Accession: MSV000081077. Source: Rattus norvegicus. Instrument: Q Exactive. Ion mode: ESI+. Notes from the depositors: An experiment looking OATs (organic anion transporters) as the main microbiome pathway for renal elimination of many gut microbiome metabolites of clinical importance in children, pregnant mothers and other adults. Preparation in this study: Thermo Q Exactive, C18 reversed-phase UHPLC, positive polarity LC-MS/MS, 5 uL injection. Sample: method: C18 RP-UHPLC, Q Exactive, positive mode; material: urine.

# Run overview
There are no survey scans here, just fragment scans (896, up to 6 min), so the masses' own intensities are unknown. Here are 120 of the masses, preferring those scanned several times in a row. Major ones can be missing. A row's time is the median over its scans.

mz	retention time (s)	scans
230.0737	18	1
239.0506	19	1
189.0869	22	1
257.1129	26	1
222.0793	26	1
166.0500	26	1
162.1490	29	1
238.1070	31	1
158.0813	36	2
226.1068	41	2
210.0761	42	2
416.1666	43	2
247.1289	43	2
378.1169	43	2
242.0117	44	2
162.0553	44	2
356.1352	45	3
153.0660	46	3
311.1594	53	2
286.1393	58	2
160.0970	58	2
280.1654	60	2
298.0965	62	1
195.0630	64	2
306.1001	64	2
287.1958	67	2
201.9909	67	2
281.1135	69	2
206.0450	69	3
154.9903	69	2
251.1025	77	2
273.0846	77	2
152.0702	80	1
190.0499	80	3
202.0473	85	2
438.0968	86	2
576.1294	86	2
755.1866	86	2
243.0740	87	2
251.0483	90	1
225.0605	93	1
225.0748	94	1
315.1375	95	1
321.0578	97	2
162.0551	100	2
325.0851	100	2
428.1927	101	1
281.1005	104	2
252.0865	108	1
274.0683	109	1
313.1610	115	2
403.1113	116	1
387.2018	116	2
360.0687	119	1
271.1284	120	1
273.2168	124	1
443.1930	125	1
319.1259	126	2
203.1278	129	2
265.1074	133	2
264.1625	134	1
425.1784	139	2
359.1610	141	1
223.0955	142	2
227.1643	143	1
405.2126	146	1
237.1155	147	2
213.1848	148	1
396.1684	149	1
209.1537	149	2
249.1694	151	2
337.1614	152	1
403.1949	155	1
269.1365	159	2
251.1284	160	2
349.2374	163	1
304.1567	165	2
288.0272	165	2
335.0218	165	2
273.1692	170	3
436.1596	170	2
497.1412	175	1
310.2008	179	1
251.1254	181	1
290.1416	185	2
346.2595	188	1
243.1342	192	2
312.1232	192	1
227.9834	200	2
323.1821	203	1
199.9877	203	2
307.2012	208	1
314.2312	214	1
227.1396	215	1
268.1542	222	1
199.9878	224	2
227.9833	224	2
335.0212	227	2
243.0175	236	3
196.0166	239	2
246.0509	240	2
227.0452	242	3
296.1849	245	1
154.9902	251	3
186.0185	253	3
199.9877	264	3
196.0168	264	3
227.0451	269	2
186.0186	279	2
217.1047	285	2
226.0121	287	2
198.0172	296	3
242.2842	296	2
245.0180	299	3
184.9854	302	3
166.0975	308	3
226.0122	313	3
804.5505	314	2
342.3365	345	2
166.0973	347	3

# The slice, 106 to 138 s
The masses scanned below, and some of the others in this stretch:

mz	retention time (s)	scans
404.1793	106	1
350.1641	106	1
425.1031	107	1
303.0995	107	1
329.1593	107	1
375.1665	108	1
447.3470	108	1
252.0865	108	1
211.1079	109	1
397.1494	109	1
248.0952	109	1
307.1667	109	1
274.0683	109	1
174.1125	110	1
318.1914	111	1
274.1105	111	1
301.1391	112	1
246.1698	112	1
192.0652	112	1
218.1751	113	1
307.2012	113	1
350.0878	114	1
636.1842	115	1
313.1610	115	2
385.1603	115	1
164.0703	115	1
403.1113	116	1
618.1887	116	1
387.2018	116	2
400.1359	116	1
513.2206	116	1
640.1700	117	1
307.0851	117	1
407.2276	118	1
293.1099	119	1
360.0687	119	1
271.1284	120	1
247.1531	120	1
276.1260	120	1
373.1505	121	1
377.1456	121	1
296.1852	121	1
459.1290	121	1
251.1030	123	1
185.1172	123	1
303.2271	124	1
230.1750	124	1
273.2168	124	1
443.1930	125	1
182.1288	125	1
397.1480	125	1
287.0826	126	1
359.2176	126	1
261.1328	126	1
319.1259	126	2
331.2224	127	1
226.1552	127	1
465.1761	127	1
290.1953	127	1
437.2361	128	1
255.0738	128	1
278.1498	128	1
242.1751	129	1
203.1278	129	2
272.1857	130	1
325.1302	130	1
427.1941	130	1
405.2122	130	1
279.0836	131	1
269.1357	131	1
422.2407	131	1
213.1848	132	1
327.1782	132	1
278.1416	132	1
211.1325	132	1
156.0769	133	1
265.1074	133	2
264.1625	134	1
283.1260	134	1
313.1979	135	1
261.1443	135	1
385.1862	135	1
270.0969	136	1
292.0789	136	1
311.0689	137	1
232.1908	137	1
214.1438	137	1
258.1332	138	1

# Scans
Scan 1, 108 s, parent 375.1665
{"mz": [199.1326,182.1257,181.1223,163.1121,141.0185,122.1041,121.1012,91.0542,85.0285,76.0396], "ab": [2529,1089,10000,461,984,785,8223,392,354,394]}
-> Likely formula C17H26O9 ([M+H]+, ion C17H27O9+). (p = 0.94).
Fragment ions:
199.1326: C11H19O3+
181.1223: C11H17O2+
163.1121: C11H15O+
141.0185: C6H5O4+
121.1012: C9H13+

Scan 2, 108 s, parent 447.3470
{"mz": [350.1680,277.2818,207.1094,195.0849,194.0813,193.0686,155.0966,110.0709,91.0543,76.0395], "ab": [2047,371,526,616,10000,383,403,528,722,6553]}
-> Small ions: 110.0709 C5H8N3+, 91.0543 C7H7+, 76.0395 C2H6NO2+.

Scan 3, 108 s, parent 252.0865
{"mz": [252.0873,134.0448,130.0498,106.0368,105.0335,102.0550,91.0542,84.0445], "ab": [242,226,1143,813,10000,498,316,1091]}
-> C12H13NO5, seen as [M+H]+. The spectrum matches 2-(phenylcarbonylamino)pentanedioic acid, O=C(O)CCC(NC(=O)c1ccccc1)C(=O)O (MSI level 2).
Fragment ions:
252.0873: C12H14NO5+ precursor
130.0498: C5H8NO3+
105.0335: C7H5O+ benzoyl
102.0550: C4H8NO2+
84.0445: C4H6NO+

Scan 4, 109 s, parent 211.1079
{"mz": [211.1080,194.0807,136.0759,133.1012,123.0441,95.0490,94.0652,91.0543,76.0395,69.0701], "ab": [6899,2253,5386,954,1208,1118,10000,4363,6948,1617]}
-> Likely formula C10H14N2O3 ([M+H]+, ion C10H15N2O3+). (p = 0.92).
Fragment ions:
211.1080: C10H15N2O3+ precursor
194.0807: C10H12NO3+ loss of NH3
136.0759: C8H10NO+ loss of C2H5NO2
123.0441: C7H7O2+ loss of C3H8N2O
95.0490: C6H7O+
94.0652: C6H8N+
91.0543: C7H7+
76.0395: C2H6NO2+
69.0701: C5H9+
Possible structures (probability):
Cc1c[nH]cc1CCC(=O)NCC(=O)O as [M+H]+ (in silico) (13%)
Phenylacetylglycine, O=C(O)CNC(=O)Cc1ccccc1 as [M+NH4]+ (4%)
other (83%)

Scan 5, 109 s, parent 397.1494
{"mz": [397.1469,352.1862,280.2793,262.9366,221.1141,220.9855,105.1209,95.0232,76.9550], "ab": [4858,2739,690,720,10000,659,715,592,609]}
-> Comes out with scan 1, and together they fit one molecule, C17H26O9, as [M+H]+ there and [M+Na]+ here. The ion is then C17H26NaO9+.
Fragment ions:
397.1469: C17H26NaO9+ precursor
221.1141: C11H18NaO3+

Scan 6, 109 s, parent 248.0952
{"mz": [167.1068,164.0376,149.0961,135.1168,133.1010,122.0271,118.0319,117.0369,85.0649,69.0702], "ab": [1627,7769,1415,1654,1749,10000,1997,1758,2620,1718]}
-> Likely formula C10H17NO4S ([M+H]+, ion C10H18NO4S+). (p = 0.90).
Fragment ions:
167.1068: C10H15O2+ loss of H3NO2S
164.0376: C5H10NO3S+ loss of C5H8O
149.0961: C10H13O+
135.1168: C10H15+
133.1010: C10H13+
122.0271: C3H8NO2S+
118.0319: C4H8NOS+
117.0369: C5H9OS+
85.0649: C5H9O+
69.0702: C5H9+

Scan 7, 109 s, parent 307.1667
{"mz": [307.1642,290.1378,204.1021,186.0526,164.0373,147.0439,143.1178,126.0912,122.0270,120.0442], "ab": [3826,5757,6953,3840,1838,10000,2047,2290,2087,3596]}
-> Tentative composition C16H23N2O4+. (p = 0.74).
Fragment ions:
307.1642: C16H23N2O4+ precursor
290.1378: C16H20NO4+ loss of NH3
204.1021: C12H14NO2+
147.0439: C9H7O2+
143.1178: C7H15N2O+
126.0912: C7H12NO+
120.0442: C7H6NO+

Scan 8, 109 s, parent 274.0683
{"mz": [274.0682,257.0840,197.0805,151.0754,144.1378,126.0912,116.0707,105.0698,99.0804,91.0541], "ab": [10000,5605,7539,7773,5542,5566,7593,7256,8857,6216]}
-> Comes out with scan 3, and together they fit one molecule, C12H13NO5, as [M+H]+ there and [M+Na]+ here. [M+Na]+ of C12H13NO5, probably 2-(phenylcarbonylamino)pentanedioic acid, O=C(O)CCC(NC(=O)c1ccccc1)C(=O)O. (p = 0.75). Class: Carboxylic acids and derivatives. Another ion of the same compound would help confirm this.
Fragment ions:
274.0682: C12H13NNaO5+ precursor
197.0805: C10H13O4+ loss of C2NNaO
151.0754: C9H11O2+
116.0707: C5H10NO2+
105.0698: C8H9+
99.0804: C6H11O+
91.0541: C7H7+

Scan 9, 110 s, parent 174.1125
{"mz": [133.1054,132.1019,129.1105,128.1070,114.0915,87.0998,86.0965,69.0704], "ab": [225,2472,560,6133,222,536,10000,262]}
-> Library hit: N-acetyl-l-leucine; C8H15NO3; [M+H]+; CC(=O)NC(CC(C)C)C(=O)O. Ambiguous: N-Acetyl-D-allo-isoleucine (CCC(C)C(NC(C)=O)C(=O)O) fits too.
Fragment ions:
132.1019: C6H14NO2+ loss of C2H2O
128.1070: C7H14NO+ loss of CH2O2
86.0965: C5H12N+ loss of C3H4O3

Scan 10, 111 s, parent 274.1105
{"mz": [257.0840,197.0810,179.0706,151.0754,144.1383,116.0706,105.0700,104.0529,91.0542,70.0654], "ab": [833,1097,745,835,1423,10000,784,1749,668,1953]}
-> Tentative composition C12H20NO4S+. (p = 0.73).
Fragment ions:
257.0840: C12H17O4S+ loss of NH3
197.0810: C10H13O4+ loss of C2H7NS
179.0706: C10H11O3+
151.0754: C9H11O2+
144.1383: C8H18NO+
116.0706: C5H10NO2+
105.0700: C8H9+
104.0529: C4H10NS+
91.0542: C7H7+
70.0654: C4H8N+

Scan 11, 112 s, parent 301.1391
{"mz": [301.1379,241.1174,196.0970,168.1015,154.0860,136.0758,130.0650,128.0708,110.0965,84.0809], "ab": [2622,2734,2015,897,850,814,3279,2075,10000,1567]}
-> Ion formula C13H21N2O6+; adduct and structure open. A better scan would help confirm this. (p = 0.93).
Fragment ions:
301.1379: C13H21N2O6+ precursor
241.1174: C11H17N2O4+ loss of C2H4O2
196.0970: C10H14NO3+
168.1015: C9H14NO2+
154.0860: C8H12NO2+
136.0758: C8H10NO+
130.0650: C9H8N+
128.0708: C6H10NO2+
110.0965: C7H12N+
84.0809: C5H10N+

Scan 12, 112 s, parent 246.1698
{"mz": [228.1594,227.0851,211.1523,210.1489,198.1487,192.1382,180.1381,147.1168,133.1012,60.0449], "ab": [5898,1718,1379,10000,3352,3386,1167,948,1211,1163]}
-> Ion formula C12H24NO4+; adduct and structure open. (p = 1.00).
Fragment ions:
228.1594: C12H22NO3+ loss of H2O
210.1489: C12H20NO2+ loss of 2 H2O
198.1487: C11H20NO2+ loss of CH4O2
192.1382: C12H18NO+ loss of 3 H2O
180.1381: C11H18NO+
147.1168: C11H15+
133.1012: C10H13+
60.0449: C2H6NO+

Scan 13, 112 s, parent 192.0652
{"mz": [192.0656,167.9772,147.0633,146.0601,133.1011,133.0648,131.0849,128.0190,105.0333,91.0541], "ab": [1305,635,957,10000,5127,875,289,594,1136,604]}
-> Likely formula C10H9NO3 ([M+H]+, ion C10H10NO3+). (p = 0.96).
Fragment ions:
192.0656: C10H10NO3+ precursor
146.0601: C9H8NO+ loss of CH2O2
133.0648: C9H9O+ loss of CHNO2
105.0333: C7H5O+ loss of C3H5NO2
91.0541: C7H7+
Possible structures for C10H9NO3 [M+H]+ (probability):
5-hydroxyindole-3-acetic acid, O=C(O)Cc1c[nH]c2ccc(O)cc12 (42%)
(2-oxo-2,3-dihydro-1H-indol-3-yl)acetic acid, O=C(O)CC1C(O)=Nc2ccccc21 (12%)
other (46%)

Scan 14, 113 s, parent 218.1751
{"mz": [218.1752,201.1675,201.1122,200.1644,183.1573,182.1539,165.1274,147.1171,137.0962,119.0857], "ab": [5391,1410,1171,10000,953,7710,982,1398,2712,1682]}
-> Likely formula C11H23NO3 ([M+H]+, ion C11H24NO3+). (p = 0.84).
Fragment ions:
218.1752: C11H24NO3+ precursor
200.1644: C11H22NO2+ loss of H2O
182.1539: C11H20NO+ loss of 2 H2O
165.1274: C11H17O+ loss of 2 H2O + NH3
147.1171: C11H15+
137.0962: C9H13O+
119.0857: C9H11+

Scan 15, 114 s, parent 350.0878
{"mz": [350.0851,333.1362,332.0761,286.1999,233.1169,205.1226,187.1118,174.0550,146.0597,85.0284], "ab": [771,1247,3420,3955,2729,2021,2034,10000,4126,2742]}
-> Losses from the precursor: H2O to 332.0761, C6H8O6 to 174.0550. Small ions: 85.0284 C4H5O2+.

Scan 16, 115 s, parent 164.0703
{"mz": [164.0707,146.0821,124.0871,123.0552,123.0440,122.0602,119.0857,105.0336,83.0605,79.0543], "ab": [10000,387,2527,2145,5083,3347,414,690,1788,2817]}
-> Ion formula C9H10NO2+; adduct and structure open. (p = 0.98).
Fragment ions:
164.0707: C9H10NO2+ precursor
123.0440: C7H7O2+ loss of C2H3N
122.0602: C7H8NO+ loss of C2H2O
105.0336: C7H5O+ loss of C2H5NO
79.0543: C6H7+ loss of C3H3NO2

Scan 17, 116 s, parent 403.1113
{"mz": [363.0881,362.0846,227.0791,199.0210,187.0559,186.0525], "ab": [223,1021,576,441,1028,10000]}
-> Formula candidates: C17H20N2NaO8+, score 0.49.

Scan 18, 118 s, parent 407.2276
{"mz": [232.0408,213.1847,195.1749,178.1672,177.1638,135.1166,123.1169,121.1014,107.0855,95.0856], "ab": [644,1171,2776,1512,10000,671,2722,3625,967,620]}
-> Likely formula C19H34O9 ([M+H]+, ion C19H35O9+). (p = 0.93).
Fragment ions:
213.1847: C13H25O2+
195.1749: C13H23O+
177.1638: C13H21+
135.1166: C10H15+
123.1169: C9H15+
121.1014: C9H13+
107.0855: C8H11+
95.0856: C7H11+

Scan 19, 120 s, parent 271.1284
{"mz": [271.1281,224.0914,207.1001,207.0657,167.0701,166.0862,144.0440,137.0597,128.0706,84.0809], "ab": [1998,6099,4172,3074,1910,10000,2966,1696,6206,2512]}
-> Small ions: 128.0706 C6H10NO2+, 84.0809 C5H10N+. Often a marker: 84.0809 (lysine or pipecolate immonium); isomers are possible. Formula candidates: C12H19N2O5+, score 0.25.

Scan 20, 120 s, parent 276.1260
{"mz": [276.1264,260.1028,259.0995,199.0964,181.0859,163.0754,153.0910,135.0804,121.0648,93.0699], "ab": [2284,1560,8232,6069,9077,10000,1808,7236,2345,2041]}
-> Ion formula C12H22NO4S+; adduct and structure open. (p = 0.99).
Fragment ions:
276.1264: C12H22NO4S+ precursor
259.0995: C12H19O4S+ loss of NH3
199.0964: C10H15O4+ loss of C2H7NS
181.0859: C10H13O3+
163.0754: C10H11O2+
153.0910: C9H13O2+
135.0804: C9H11O+
121.0648: C8H9O+
93.0699: C7H9+

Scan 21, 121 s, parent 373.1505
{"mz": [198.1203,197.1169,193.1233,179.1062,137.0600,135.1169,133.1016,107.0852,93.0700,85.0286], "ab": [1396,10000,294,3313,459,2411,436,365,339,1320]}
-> Likely formula C17H24O9 ([M+H]+, ion C17H25O9+). (p = 0.97).
Fragment ions:
197.1169: C11H17O3+
179.1062: C11H15O2+
137.0600: C8H9O2+
135.1169: C10H15+
133.1016: C10H13+
85.0286: C4H5O2+
Possible structures for C17H24O9 [M+H]+ (probability):
CC1(C)CC(OC2OC(C(=O)O)C(O)C(O)C2O)CC2(C)OC(=O)C=C12 (in silico) (18%)
other (82%)

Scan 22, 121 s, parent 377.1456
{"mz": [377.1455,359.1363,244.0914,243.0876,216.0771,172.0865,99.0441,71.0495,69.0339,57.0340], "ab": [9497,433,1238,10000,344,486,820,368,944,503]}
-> Neutral formula C17H20N4O6 ([M+H]+); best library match Riboflavin, SMILES Cc1cc2nc3c(=O)[nH]c(=O)nc-3n(CC(O)C(O)C(O)CO)c2cc1C.
Fragment ions:
377.1455: C17H21N4O6+ precursor
359.1363: C17H19N4O5+ loss of H2O
216.0771: C11H10N3O2+
172.0865: C10H10N3+
99.0441: C5H7O2+
71.0495: C4H7O+
69.0339: C4H5O+
57.0340: C3H5O+

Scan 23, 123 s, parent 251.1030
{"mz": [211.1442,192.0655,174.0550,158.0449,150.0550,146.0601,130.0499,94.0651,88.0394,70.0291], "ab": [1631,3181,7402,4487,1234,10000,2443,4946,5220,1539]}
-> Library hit: CC(=O)NC(CC(=O)c1ccccc1N)C(=O)O; C12H14N2O4; [M+H]+.
Fragment ions:
192.0655: C10H10NO3+ (piece *C(CC(=O)c1ccccc1N)C(=O)O)
174.0550: C10H8NO2+ loss of C2H7NO2
158.0449: C6H8NO4+ (piece *C(=O)CC(NC(C)=O)C(=O)O)
150.0550: C8H8NO2+
146.0601: C9H8NO+
130.0499: C5H8NO3+ (piece *CC(NC(C)=O)C(=O)O)
94.0651: C6H8N+ (piece *c1ccccc1N)
88.0394: C3H6NO2+
70.0291: C3H4NO+

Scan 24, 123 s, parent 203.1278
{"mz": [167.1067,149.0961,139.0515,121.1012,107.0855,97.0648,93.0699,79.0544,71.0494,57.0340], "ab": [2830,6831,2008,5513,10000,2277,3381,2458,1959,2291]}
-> Likely formula C10H18O4 ([M+H]+, ion C10H19O4+). (p = 0.95).
Fragment ions:
167.1067: C10H15O2+ loss of 2 H2O
149.0961: C10H13O+ loss of 3 H2O
121.1012: C9H13+
107.0855: C8H11+
97.0648: C6H9O+
93.0699: C7H9+
79.0544: C6H7+
71.0494: C4H7O+
57.0340: C3H5O+

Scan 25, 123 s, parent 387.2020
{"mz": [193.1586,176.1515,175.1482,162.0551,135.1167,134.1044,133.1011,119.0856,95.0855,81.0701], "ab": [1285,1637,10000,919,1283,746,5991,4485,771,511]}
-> Likely formula C19H30O8 ([M+H]+, ion C19H31O8+). (p = 0.83).
Fragment ions:
193.1586: C13H21O+
175.1482: C13H19+
135.1167: C10H15+
133.1011: C10H13+
119.0856: C9H11+
95.0855: C7H11+
81.0701: C6H9+

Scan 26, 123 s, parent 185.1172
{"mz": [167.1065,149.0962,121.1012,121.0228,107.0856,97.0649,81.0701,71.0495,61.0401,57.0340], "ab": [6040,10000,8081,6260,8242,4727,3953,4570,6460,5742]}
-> Ion formula C10H17O3+; adduct and structure open. (p = 0.99).
Fragment ions:
167.1065: C10H15O2+ loss of H2O
149.0962: C10H13O+ loss of 2 H2O
121.1012: C9H13+ loss of CH2O2 + H2O
107.0856: C8H11+ loss of C2H6O3
97.0649: C6H9O+ loss of C4H8O2
81.0701: C6H9+
71.0495: C4H7O+
57.0340: C3H5O+

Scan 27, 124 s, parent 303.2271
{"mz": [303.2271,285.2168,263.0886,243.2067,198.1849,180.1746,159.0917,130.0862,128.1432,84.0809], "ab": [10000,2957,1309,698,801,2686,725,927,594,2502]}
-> Likely formula C15H30N2O4 ([M+H]+, ion C15H31N2O4+). (p = 0.96).
Fragment ions:
303.2271: C15H31N2O4+ precursor
285.2168: C15H29N2O3+ loss of H2O
243.2067: C13H27N2O2+ loss of C2H4O2
198.1849: C12H24NO+
180.1746: C12H22N+
159.0917: C10H11N2+
130.0862: C6H12NO2+
128.1432: C8H18N+
84.0809: C5H10N+
Possible structures for C15H30N2O4 [M+H]+ (probability):
CCCCCC(O)CNCCCCC(NC(C)=O)C(=O)O (in silico) (15%)
other (85%)

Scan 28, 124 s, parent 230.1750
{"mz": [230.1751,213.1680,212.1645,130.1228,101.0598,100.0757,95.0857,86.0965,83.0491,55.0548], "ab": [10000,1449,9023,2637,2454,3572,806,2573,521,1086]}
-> Likely formula C12H23NO3 ([M+H]+, ion C12H24NO3+). (p = 0.93).
Fragment ions:
230.1751: C12H24NO3+ precursor
212.1645: C12H22NO2+ loss of H2O
130.1228: C7H16NO+
101.0598: C5H9O2+
100.0757: C5H10NO+
95.0857: C7H11+
86.0965: C5H12N+
83.0491: C5H7O+
55.0548: C4H7+

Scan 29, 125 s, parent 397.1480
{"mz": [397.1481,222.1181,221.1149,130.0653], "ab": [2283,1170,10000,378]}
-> Likely formula C17H26O9 ([M+Na]+, ion C17H26NaO9+). (p = 0.98).
Fragment ions:
397.1481: C17H26NaO9+ precursor
221.1149: C11H18NaO3+

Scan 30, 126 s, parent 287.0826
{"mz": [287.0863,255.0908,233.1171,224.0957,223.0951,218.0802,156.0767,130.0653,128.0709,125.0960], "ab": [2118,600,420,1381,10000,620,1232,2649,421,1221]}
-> Small ions: 156.0767 C6H10N3O2+, 130.0653 C9H8N+. Often a marker: 130.0653 (indole methylene); isomers are possible.

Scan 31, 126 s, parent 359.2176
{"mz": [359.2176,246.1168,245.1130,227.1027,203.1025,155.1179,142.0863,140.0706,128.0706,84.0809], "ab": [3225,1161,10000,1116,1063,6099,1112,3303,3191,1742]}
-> Likely formula C17H30N2O6 ([M+H]+, ion C17H31N2O6+). (p = 0.95).
Fragment ions:
359.2176: C17H31N2O6+ precursor
245.1130: C10H17N2O5+
227.1027: C10H15N2O4+
203.1025: C8H15N2O4+
155.1179: C8H15N2O+
142.0863: C7H12NO2+
140.0706: C7H10NO2+
128.0706: C6H10NO2+
84.0809: C5H10N+

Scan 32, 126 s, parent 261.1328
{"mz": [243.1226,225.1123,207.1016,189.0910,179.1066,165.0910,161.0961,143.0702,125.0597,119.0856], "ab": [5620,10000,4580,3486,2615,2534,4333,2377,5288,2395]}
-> Likely formula C12H20O6 ([M+H]+, ion C12H21O6+). (p = 0.96).
Fragment ions:
243.1226: C12H19O5+ loss of H2O
225.1123: C12H17O4+ loss of 2 H2O
207.1016: C12H15O3+ loss of 3 H2O
189.0910: C12H13O2+
179.1066: C11H15O2+
165.0910: C10H13O2+
161.0961: C11H13O+
143.0702: C7H11O3+
125.0597: C7H9O2+
119.0856: C9H11+

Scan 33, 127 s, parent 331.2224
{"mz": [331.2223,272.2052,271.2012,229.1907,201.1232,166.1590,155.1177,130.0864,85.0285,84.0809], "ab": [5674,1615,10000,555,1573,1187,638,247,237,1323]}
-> Ion formula C16H31N2O5+; adduct and structure open. Another ion of the same compound would help confirm this. (p = 0.93).
Fragment ions:
331.2223: C16H31N2O5+ precursor
271.2012: C14H27N2O3+ loss of C2H4O2
229.1907: C12H25N2O2+
201.1232: C9H17N2O3+
166.1590: C11H20N+
155.1177: C8H15N2O+
84.0809: C5H10N+

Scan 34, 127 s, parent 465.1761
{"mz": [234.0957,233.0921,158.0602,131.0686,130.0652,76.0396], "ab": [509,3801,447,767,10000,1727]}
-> Ion formula C24H25N4O6+; adduct and structure open. (p = 1.00).
Fragment ions:
233.0921: C12H13N2O3+
158.0602: C10H8NO+
130.0652: C9H8N+
76.0396: C2H6NO2+

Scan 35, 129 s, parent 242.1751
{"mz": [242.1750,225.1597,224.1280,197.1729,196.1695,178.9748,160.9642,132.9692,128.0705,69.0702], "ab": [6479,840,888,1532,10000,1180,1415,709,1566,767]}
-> Likely formula C13H23NO3 ([M+H]+, ion C13H24NO3+). (p = 0.95). Class: Carboxylic acids and derivatives.
Fragment ions:
242.1750: C13H24NO3+ precursor
196.1695: C12H22NO+ loss of CH2O2
128.0705: C6H10NO2+
69.0702: C5H9+

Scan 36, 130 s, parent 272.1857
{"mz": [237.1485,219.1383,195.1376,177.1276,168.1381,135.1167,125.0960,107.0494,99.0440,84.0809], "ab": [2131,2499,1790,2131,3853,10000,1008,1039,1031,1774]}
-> Ion formula C14H26NO4+; adduct and structure open. (p = 0.96).
Fragment ions:
237.1485: C14H21O3+ loss of H2O + NH3
219.1383: C14H19O2+ loss of 2 H2O + NH3
195.1376: C12H19O2+ loss of C2H7NO2
177.1276: C12H17O+
168.1381: C10H18NO+
135.1167: C10H15+
125.0960: C8H13O+
107.0494: C7H7O+
99.0440: C5H7O2+

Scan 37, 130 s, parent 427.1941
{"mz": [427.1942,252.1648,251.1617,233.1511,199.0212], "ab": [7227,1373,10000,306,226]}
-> Likely formula C19H32O9 ([M+Na]+, ion C19H32NaO9+). (p = 0.96).
Fragment ions:
427.1942: C19H32NaO9+ precursor
251.1617: C13H24NaO3+

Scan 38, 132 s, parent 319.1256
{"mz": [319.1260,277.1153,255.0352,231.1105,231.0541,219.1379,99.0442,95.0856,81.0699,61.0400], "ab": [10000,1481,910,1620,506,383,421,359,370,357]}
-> Likely formula C14H20N2O5 ([M+Na]+, ion C14H20N2NaO5+). A better scan would help confirm this. (p = 0.71).
Fragment ions:
319.1260: C14H20N2NaO5+ precursor
277.1153: C12H18N2NaO4+ loss of C2H2O
231.1105: C11H16N2NaO2+ loss of C3H4O3
99.0442: C5H7O2+
95.0856: C7H11+
81.0699: C6H9+
Possible structures for C14H20N2O5 [M+Na]+ (probability):
CC(=O)NC(CCCCn1c(C=O)ccc1CO)C(=O)O (in silico) (12%)
CC=CC1CC(C(=O)O)N2C(=O)CC(O)C(NC(C)=O)C12 (5%)
other (83%)

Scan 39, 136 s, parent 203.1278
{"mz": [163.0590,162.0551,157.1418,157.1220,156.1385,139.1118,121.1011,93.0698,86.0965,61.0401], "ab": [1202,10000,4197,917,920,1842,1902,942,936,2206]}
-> Tentative composition C10H19O4+. Some main peaks are unassigned, so the spectrum may be mixed.

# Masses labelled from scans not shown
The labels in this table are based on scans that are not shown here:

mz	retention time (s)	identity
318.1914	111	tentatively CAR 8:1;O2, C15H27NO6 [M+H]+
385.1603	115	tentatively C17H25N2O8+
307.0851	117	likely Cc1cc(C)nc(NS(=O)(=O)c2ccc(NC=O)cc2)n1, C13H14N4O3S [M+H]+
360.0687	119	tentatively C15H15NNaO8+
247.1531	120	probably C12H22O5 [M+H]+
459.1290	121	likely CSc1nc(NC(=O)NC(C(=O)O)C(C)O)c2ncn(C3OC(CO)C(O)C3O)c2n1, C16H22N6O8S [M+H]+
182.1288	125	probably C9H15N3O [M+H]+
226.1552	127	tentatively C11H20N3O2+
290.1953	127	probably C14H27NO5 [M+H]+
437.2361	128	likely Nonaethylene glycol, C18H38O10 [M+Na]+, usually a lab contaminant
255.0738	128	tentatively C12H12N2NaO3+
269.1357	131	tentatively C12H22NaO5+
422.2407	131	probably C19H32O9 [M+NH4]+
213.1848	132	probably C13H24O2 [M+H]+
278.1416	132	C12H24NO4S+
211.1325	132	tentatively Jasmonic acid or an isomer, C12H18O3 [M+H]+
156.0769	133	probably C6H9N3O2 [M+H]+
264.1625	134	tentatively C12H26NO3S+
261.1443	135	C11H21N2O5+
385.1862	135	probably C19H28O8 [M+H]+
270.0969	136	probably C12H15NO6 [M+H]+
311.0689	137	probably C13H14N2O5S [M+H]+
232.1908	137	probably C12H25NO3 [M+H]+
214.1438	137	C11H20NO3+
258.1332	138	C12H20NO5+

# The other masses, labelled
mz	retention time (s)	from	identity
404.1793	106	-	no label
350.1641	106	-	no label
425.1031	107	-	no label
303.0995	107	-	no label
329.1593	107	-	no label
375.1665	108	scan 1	probably C17H26O9 [M+H]+
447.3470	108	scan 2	no label
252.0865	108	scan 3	putatively 2-(phenylcarbonylamino)pentanedioic acid, C12H13NO5 [M+H]+
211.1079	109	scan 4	probably C10H14N2O3 [M+H]+
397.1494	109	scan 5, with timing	probably [M+Na]+ of the molecule that gives 375.1665 (C17H26O9)
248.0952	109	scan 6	probably C10H17NO4S [M+H]+
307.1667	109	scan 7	tentatively C16H23N2O4+
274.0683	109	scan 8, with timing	probably [M+Na]+ of the molecule that gives 252.0865 (putatively 2-(phenylcarbonylamino)pentanedioic acid)
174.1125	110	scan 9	putatively N-acetyl-l-leucine or an isomer, C8H15NO3 [M+H]+
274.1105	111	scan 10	tentatively C12H20NO4S+
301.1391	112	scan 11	probably C13H21N2O6+
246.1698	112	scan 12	C12H24NO4+
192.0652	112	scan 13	probably C10H9NO3 [M+H]+
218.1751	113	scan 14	probably C11H23NO3 [M+H]+
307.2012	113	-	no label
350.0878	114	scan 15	no label
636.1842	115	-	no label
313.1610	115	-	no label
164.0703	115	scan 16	C9H10NO2+
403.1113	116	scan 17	no label
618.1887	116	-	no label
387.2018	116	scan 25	probably C19H30O8 [M+H]+
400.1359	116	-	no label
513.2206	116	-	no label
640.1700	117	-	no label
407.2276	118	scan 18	probably C19H34O9 [M+H]+
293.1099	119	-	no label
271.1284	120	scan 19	no label
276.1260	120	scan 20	C12H22NO4S+
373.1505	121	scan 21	probably C17H24O9 [M+H]+
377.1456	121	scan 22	putatively Riboflavin, C17H20N4O6 [M+H]+
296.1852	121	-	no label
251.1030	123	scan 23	putatively CC(=O)NC(CC(=O)c1ccccc1N)C(=O)O, C12H14N2O4 [M+H]+
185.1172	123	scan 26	C10H17O3+
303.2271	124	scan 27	probably C15H30N2O4 [M+H]+
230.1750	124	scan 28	probably C12H23NO3 [M+H]+
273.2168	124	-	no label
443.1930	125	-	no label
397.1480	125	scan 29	probably C17H26O9 [M+Na]+
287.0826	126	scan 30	no label
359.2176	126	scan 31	probably C17H30N2O6 [M+H]+
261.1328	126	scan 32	probably C12H20O6 [M+H]+
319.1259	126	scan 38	probably C14H20N2O5 [M+Na]+
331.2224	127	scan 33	probably C16H31N2O5+
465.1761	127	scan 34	C24H25N4O6+
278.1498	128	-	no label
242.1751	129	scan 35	probably C13H23NO3 [M+H]+
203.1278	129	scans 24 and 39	probably C10H18O4 [M+H]+
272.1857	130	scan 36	C14H26NO4+
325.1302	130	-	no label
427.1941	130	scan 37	probably C19H32O9 [M+Na]+
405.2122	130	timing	probably [M+H]+ of the molecule that gives 427.1941 (C19H32O9)
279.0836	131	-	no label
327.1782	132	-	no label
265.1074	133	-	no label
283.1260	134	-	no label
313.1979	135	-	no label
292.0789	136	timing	probably [M+Na]+ of the molecule that gives 270.0969 (C12H15NO6)

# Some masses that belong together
- At 108 s, 2 masses probably come from one molecule, C17H26O9: 375.1665 [M+H]+ and 397.1494 [M+Na]+.
- At 108 s, 2 masses probably come from one molecule, putatively 2-(phenylcarbonylamino)pentanedioic acid (C12H13NO5): 252.0865 [M+H]+ and 274.0683 [M+Na]+.
- At 130 s, 2 masses probably come from one molecule, C19H32O9: 427.1941 [M+Na]+ and 405.2122 [M+H]+.
- At 136 s, 2 masses probably come from one molecule, C12H15NO6: 270.0969 [M+H]+ and 292.0789 [M+Na]+.